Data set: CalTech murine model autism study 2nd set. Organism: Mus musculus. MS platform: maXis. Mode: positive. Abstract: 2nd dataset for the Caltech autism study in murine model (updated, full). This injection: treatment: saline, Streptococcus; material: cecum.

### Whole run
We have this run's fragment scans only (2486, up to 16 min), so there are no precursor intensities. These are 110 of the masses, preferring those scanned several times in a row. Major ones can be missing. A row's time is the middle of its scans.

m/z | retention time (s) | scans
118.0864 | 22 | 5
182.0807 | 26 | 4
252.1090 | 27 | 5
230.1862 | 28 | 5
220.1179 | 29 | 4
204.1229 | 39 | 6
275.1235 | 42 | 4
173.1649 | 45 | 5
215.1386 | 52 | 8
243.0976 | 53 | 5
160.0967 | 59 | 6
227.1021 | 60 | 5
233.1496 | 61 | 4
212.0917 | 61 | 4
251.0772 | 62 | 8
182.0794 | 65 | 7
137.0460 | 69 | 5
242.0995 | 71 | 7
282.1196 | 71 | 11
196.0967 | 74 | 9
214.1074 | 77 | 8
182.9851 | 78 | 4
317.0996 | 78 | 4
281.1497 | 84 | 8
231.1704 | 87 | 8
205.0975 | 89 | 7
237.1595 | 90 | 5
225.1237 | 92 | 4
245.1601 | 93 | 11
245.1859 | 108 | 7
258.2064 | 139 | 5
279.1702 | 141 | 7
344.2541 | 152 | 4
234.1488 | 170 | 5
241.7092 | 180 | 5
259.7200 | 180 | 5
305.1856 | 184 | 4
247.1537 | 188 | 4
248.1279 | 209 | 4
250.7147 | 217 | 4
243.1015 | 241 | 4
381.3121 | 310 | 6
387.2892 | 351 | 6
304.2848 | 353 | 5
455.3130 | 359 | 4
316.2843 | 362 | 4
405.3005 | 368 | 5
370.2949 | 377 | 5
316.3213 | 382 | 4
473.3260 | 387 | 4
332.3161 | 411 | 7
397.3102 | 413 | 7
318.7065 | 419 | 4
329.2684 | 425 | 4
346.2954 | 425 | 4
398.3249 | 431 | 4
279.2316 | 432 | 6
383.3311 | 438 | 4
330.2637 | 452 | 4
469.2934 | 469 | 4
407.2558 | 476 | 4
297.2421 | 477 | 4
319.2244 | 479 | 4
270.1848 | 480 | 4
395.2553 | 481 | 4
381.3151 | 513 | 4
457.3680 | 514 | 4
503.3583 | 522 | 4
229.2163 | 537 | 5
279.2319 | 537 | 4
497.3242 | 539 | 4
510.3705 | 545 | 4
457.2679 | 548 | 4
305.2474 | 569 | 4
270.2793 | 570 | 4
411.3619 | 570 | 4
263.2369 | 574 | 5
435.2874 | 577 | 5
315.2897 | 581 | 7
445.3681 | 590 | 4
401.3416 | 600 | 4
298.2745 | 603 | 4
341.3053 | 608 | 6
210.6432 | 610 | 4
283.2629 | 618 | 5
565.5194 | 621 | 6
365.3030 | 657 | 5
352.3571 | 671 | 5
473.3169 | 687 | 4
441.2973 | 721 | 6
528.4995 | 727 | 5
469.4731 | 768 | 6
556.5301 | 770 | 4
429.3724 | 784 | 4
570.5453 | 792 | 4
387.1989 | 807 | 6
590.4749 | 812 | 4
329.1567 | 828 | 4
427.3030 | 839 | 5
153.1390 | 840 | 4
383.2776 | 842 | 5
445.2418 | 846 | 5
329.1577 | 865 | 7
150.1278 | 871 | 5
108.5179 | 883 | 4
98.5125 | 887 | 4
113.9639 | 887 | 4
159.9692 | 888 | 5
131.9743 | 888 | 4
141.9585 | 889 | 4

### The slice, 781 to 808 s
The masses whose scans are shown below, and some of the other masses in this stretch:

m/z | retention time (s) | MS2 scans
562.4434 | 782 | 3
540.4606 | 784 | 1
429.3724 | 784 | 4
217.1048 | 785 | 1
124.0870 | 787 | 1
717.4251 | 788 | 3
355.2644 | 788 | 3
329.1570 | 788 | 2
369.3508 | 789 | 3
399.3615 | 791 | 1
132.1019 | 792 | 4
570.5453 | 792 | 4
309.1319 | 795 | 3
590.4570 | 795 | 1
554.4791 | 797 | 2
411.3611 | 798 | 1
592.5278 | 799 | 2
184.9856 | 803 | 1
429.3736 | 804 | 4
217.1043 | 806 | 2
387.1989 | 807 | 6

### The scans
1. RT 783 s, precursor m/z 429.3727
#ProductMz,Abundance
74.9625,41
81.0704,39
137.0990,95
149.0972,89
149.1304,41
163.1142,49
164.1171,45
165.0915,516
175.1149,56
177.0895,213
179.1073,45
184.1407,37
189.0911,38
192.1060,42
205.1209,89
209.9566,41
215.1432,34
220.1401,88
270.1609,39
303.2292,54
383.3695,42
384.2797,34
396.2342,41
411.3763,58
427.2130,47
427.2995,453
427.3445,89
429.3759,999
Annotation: Ion formula C29H49O2+; adduct and structure open.

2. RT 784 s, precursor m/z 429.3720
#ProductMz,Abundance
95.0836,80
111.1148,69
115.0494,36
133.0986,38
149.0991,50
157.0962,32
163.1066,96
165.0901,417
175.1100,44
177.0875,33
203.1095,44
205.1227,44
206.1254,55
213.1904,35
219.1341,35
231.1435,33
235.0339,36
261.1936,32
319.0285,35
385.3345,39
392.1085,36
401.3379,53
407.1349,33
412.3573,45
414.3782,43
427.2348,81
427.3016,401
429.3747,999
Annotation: Ion formula probably C29H49O2+.

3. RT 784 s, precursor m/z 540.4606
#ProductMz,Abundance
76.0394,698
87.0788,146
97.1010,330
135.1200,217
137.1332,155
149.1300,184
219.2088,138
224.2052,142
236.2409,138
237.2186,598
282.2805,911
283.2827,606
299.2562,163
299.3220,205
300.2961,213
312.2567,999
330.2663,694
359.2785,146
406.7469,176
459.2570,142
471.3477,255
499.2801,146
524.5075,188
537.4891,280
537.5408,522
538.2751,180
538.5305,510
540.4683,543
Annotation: Small ions: 137.1332 C10H17+, 97.1010 C7H13+, 76.0394 C2H6NO2+.

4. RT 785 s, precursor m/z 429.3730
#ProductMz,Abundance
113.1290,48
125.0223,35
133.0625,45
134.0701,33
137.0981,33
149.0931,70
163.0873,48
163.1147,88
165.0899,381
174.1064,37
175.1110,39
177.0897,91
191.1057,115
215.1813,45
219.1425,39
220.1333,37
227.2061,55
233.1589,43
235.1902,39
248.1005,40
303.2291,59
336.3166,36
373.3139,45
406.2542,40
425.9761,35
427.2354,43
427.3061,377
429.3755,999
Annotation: Ion formula C29H49O2+; adduct and structure open. A better scan would help confirm this.

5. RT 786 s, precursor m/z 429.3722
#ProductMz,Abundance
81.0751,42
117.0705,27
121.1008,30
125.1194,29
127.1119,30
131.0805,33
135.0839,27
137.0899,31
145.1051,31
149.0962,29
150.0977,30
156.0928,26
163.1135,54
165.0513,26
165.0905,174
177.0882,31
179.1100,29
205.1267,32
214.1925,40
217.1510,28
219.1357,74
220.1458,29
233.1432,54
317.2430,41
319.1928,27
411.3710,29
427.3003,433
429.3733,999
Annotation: Ion formula C29H49O2+; adduct and structure open. A better scan would help confirm this.

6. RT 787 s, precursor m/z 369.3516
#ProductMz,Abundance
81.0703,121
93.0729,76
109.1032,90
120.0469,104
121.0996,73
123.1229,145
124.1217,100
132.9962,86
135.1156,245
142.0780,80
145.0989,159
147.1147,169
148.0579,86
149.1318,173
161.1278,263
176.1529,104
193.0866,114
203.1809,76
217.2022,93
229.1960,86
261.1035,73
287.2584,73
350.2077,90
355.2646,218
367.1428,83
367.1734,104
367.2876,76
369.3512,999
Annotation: Ion formula C27H45+; adduct and structure open. A better scan would help confirm this.

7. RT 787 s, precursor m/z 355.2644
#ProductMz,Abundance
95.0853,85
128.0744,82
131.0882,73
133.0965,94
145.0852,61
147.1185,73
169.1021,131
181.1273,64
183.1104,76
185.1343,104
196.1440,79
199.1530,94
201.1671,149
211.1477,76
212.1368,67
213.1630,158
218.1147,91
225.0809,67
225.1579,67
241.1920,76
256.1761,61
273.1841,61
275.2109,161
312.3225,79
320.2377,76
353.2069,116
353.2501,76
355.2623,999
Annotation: Ion formula probably C24H35O2+.

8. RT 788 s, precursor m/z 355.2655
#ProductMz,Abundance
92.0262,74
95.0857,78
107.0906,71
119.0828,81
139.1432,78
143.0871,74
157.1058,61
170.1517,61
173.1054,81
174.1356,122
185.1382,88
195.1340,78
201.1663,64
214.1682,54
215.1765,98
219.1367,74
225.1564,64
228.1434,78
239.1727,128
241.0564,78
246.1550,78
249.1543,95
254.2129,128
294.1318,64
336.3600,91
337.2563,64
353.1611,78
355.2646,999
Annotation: Ion formula probably C24H35O2+. A better scan would help confirm this.

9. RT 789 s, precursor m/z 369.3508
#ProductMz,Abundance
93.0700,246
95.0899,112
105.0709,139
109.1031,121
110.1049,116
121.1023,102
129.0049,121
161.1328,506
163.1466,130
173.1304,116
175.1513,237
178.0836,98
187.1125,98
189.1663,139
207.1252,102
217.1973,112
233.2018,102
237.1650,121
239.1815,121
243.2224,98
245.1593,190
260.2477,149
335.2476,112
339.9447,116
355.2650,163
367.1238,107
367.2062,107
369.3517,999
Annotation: Ion formula C27H45+; adduct and structure open. A better scan would help confirm this.

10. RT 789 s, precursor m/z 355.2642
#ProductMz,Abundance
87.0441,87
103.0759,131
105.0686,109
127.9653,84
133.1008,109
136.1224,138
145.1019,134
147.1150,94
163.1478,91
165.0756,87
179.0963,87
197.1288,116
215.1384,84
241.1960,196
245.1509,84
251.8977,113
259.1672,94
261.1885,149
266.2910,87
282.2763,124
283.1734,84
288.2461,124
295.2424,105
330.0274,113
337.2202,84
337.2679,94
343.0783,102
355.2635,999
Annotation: Ion formula probably C24H35O2+.

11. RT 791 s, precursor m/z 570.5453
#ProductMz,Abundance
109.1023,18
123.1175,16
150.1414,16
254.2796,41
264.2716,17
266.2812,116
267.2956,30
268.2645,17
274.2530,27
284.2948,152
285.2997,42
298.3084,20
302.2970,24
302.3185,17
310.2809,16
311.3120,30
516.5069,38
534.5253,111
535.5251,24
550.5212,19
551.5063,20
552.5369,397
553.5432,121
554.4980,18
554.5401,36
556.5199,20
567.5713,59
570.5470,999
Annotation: Likely formula C35H71NO4 ([M+H]+, ion C35H72NO4+). A better scan would help confirm this.
Annotated peaks: 570.5470 = C35H72NO4+ (precursor) | 552.5369 = C35H70NO3+ | 534.5253 = C35H68NO2+ | 284.2948 = C18H38NO+ | 274.2530 = C19H32N+ | 268.2645 = C17H34NO+ | 109.1023 = C8H13+

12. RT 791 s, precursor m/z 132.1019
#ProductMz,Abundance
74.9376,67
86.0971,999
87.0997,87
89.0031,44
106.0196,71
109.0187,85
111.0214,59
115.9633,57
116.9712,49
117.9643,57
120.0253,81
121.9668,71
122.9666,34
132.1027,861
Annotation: [M+H]+ of C6H13NO2; a weak lead is Leucine, CC(C)CC(N)C(=O)O or something close to it. A better scan would help confirm this.
Annotated peaks: 132.1027 = C6H14NO2+ (precursor) | 86.0971 = C5H12N+

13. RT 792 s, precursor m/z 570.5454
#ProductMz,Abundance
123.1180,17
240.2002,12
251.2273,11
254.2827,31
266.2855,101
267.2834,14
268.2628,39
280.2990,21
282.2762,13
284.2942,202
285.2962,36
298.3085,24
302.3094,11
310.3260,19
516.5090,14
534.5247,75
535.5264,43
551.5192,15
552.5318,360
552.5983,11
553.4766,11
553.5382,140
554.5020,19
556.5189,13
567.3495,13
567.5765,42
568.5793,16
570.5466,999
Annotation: Tentatively the lipid Cer 35:0;O3 (C35H71NO4, [M+H]+).
Annotated peaks: 570.5466 = C35H72NO4+ (precursor) | 552.5318 = C35H70NO3+ | 534.5247 = C35H68NO2+ | 284.2942 = C18H38NO+ | 280.2990 = C19H38N+ | 268.2628 = C17H34NO+ | 266.2855 = C18H36N+ | 254.2827 = C17H36N+ | 123.1180 = C9H15+

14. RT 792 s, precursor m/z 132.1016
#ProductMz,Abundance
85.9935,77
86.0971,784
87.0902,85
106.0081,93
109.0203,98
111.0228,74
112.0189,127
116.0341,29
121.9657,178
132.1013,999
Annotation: [M+H]+ of C6H13NO2; a weak lead is Leucine, CC(C)CC(N)C(=O)O or something close to it. A better scan would help confirm this.
Annotated peaks: 132.1013 = C6H14NO2+ (precursor) | 86.0971 = C5H12N+

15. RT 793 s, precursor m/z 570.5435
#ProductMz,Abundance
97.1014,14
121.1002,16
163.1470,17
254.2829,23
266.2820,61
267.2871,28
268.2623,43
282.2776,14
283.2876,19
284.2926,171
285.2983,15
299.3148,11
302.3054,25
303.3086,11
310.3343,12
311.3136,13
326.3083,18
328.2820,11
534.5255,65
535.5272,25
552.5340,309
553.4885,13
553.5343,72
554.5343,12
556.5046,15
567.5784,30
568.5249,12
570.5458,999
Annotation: Tentatively the lipid Cer 35:0;O3 (C35H71NO4, [M+H]+).
Annotated peaks: 570.5458 = C35H72NO4+ (precursor) | 552.5340 = C35H70NO3+ | 534.5255 = C35H68NO2+ | 326.3083 = C20H40NO2+ | 302.3054 = C18H40NO2+ | 282.2776 = C18H36NO+ | 268.2623 = C17H34NO+ | 254.2829 = C17H36N+ | 121.1002 = C9H13+ | 97.1014 = C7H13+

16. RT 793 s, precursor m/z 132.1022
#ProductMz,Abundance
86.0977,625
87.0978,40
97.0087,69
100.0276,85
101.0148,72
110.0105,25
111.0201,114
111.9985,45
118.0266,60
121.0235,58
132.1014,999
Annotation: [M+H]+ of C6H13NO2; a weak lead is Leucine, CC(C)CC(N)C(=O)O or something close to it. Likely class: Carboxylic acids and derivatives. A better scan would help confirm this.
Annotated peaks: 132.1014 = C6H14NO2+ (precursor) | 86.0977 = C5H12N+

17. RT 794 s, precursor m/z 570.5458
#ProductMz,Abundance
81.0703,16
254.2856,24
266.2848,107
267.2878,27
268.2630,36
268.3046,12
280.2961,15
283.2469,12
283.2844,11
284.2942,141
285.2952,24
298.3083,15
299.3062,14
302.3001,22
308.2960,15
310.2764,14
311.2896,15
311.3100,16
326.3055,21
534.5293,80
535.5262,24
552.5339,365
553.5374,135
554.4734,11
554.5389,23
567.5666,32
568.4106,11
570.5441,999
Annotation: Tentatively the lipid Cer 35:0;O3 (C35H71NO4, [M+H]+).
Annotated peaks: 570.5441 = C35H72NO4+ (precursor) | 552.5339 = C35H70NO3+ | 534.5293 = C35H68NO2+ | 326.3055 = C20H40NO2+ | 308.2960 = C20H38NO+ | 284.2942 = C18H38NO+ | 268.2630 = C17H34NO+ | 266.2848 = C18H36N+ | 254.2856 = C17H36N+ | 81.0703 = C6H9+

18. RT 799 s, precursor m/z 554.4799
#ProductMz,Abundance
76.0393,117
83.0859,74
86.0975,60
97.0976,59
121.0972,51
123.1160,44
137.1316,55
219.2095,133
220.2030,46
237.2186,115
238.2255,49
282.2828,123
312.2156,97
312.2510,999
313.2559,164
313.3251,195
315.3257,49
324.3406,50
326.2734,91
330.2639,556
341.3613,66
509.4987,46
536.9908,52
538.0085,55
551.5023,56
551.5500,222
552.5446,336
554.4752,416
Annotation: Ion formula probably C33H64NO5+. A better scan would help confirm this.

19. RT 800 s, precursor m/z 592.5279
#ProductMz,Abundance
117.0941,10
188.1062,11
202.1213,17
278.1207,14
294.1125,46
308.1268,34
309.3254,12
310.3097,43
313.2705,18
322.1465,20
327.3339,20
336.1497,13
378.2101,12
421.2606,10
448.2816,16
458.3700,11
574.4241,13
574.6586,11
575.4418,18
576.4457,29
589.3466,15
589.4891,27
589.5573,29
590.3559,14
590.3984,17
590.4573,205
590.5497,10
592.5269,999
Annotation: Ion formula probably C35H71NNaO4+. This ion alone may not settle the call.

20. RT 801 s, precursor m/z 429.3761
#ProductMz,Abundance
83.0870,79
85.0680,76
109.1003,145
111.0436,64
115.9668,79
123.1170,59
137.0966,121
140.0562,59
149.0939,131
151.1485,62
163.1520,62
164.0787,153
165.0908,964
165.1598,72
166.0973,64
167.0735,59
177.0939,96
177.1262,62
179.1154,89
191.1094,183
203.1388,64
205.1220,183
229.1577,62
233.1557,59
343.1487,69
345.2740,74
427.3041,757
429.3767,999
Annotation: Ion formula C29H49O2+; adduct and structure open. A better scan would help confirm this.
Annotated peaks: 429.3767 = C29H49O2+ (precursor) | 233.1557 = C15H21O2+ | 229.1577 = C16H21O+ | 205.1220 = C13H17O2+ | 165.0908 = C10H13O2+ | 151.1485 = C11H19+ | 137.0966 = C9H13O+ | 123.1170 = C9H15+ | 111.0436 = C6H7O2+ | 109.1003 = C8H13+

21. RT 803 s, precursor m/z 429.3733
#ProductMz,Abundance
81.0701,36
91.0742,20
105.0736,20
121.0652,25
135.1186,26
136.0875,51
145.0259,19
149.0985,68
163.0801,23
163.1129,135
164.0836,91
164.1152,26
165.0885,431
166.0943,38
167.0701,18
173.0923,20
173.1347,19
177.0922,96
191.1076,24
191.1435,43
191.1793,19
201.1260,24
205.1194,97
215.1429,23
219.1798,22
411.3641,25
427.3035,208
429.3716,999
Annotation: Ion formula C29H49O2+; adduct and structure open. A better scan would help confirm this.

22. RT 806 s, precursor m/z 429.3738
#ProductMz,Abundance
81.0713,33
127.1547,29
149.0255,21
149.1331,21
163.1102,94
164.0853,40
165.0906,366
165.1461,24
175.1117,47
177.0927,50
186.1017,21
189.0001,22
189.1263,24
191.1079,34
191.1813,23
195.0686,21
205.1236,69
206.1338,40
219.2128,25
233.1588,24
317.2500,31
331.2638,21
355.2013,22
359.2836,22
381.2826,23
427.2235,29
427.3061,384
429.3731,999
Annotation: Ion formula C29H49O2+; adduct and structure open.

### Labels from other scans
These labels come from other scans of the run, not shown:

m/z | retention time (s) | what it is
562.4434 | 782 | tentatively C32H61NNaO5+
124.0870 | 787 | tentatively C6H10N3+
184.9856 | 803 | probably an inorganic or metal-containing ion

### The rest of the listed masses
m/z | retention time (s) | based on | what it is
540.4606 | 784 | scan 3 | unlabelled
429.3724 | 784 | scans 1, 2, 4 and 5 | probably C29H49O2+
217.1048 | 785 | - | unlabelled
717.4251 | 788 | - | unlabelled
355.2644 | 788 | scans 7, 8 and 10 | tentatively C24H35O2+
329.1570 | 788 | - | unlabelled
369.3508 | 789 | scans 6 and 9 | probably C27H45+
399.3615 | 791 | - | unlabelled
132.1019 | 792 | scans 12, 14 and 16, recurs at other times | tentatively Leucine or an isomer, C6H13NO2 [M+H]+ (perhaps background, or a peak's tail)
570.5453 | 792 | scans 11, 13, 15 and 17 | tentatively Cer 35:0;O3, C35H71NO4 [M+H]+
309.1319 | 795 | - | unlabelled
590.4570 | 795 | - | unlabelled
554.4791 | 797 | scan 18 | tentatively C33H64NO5+
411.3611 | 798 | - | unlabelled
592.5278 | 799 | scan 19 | tentatively C35H71NNaO4+
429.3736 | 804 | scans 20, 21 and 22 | probably C29H49O2+
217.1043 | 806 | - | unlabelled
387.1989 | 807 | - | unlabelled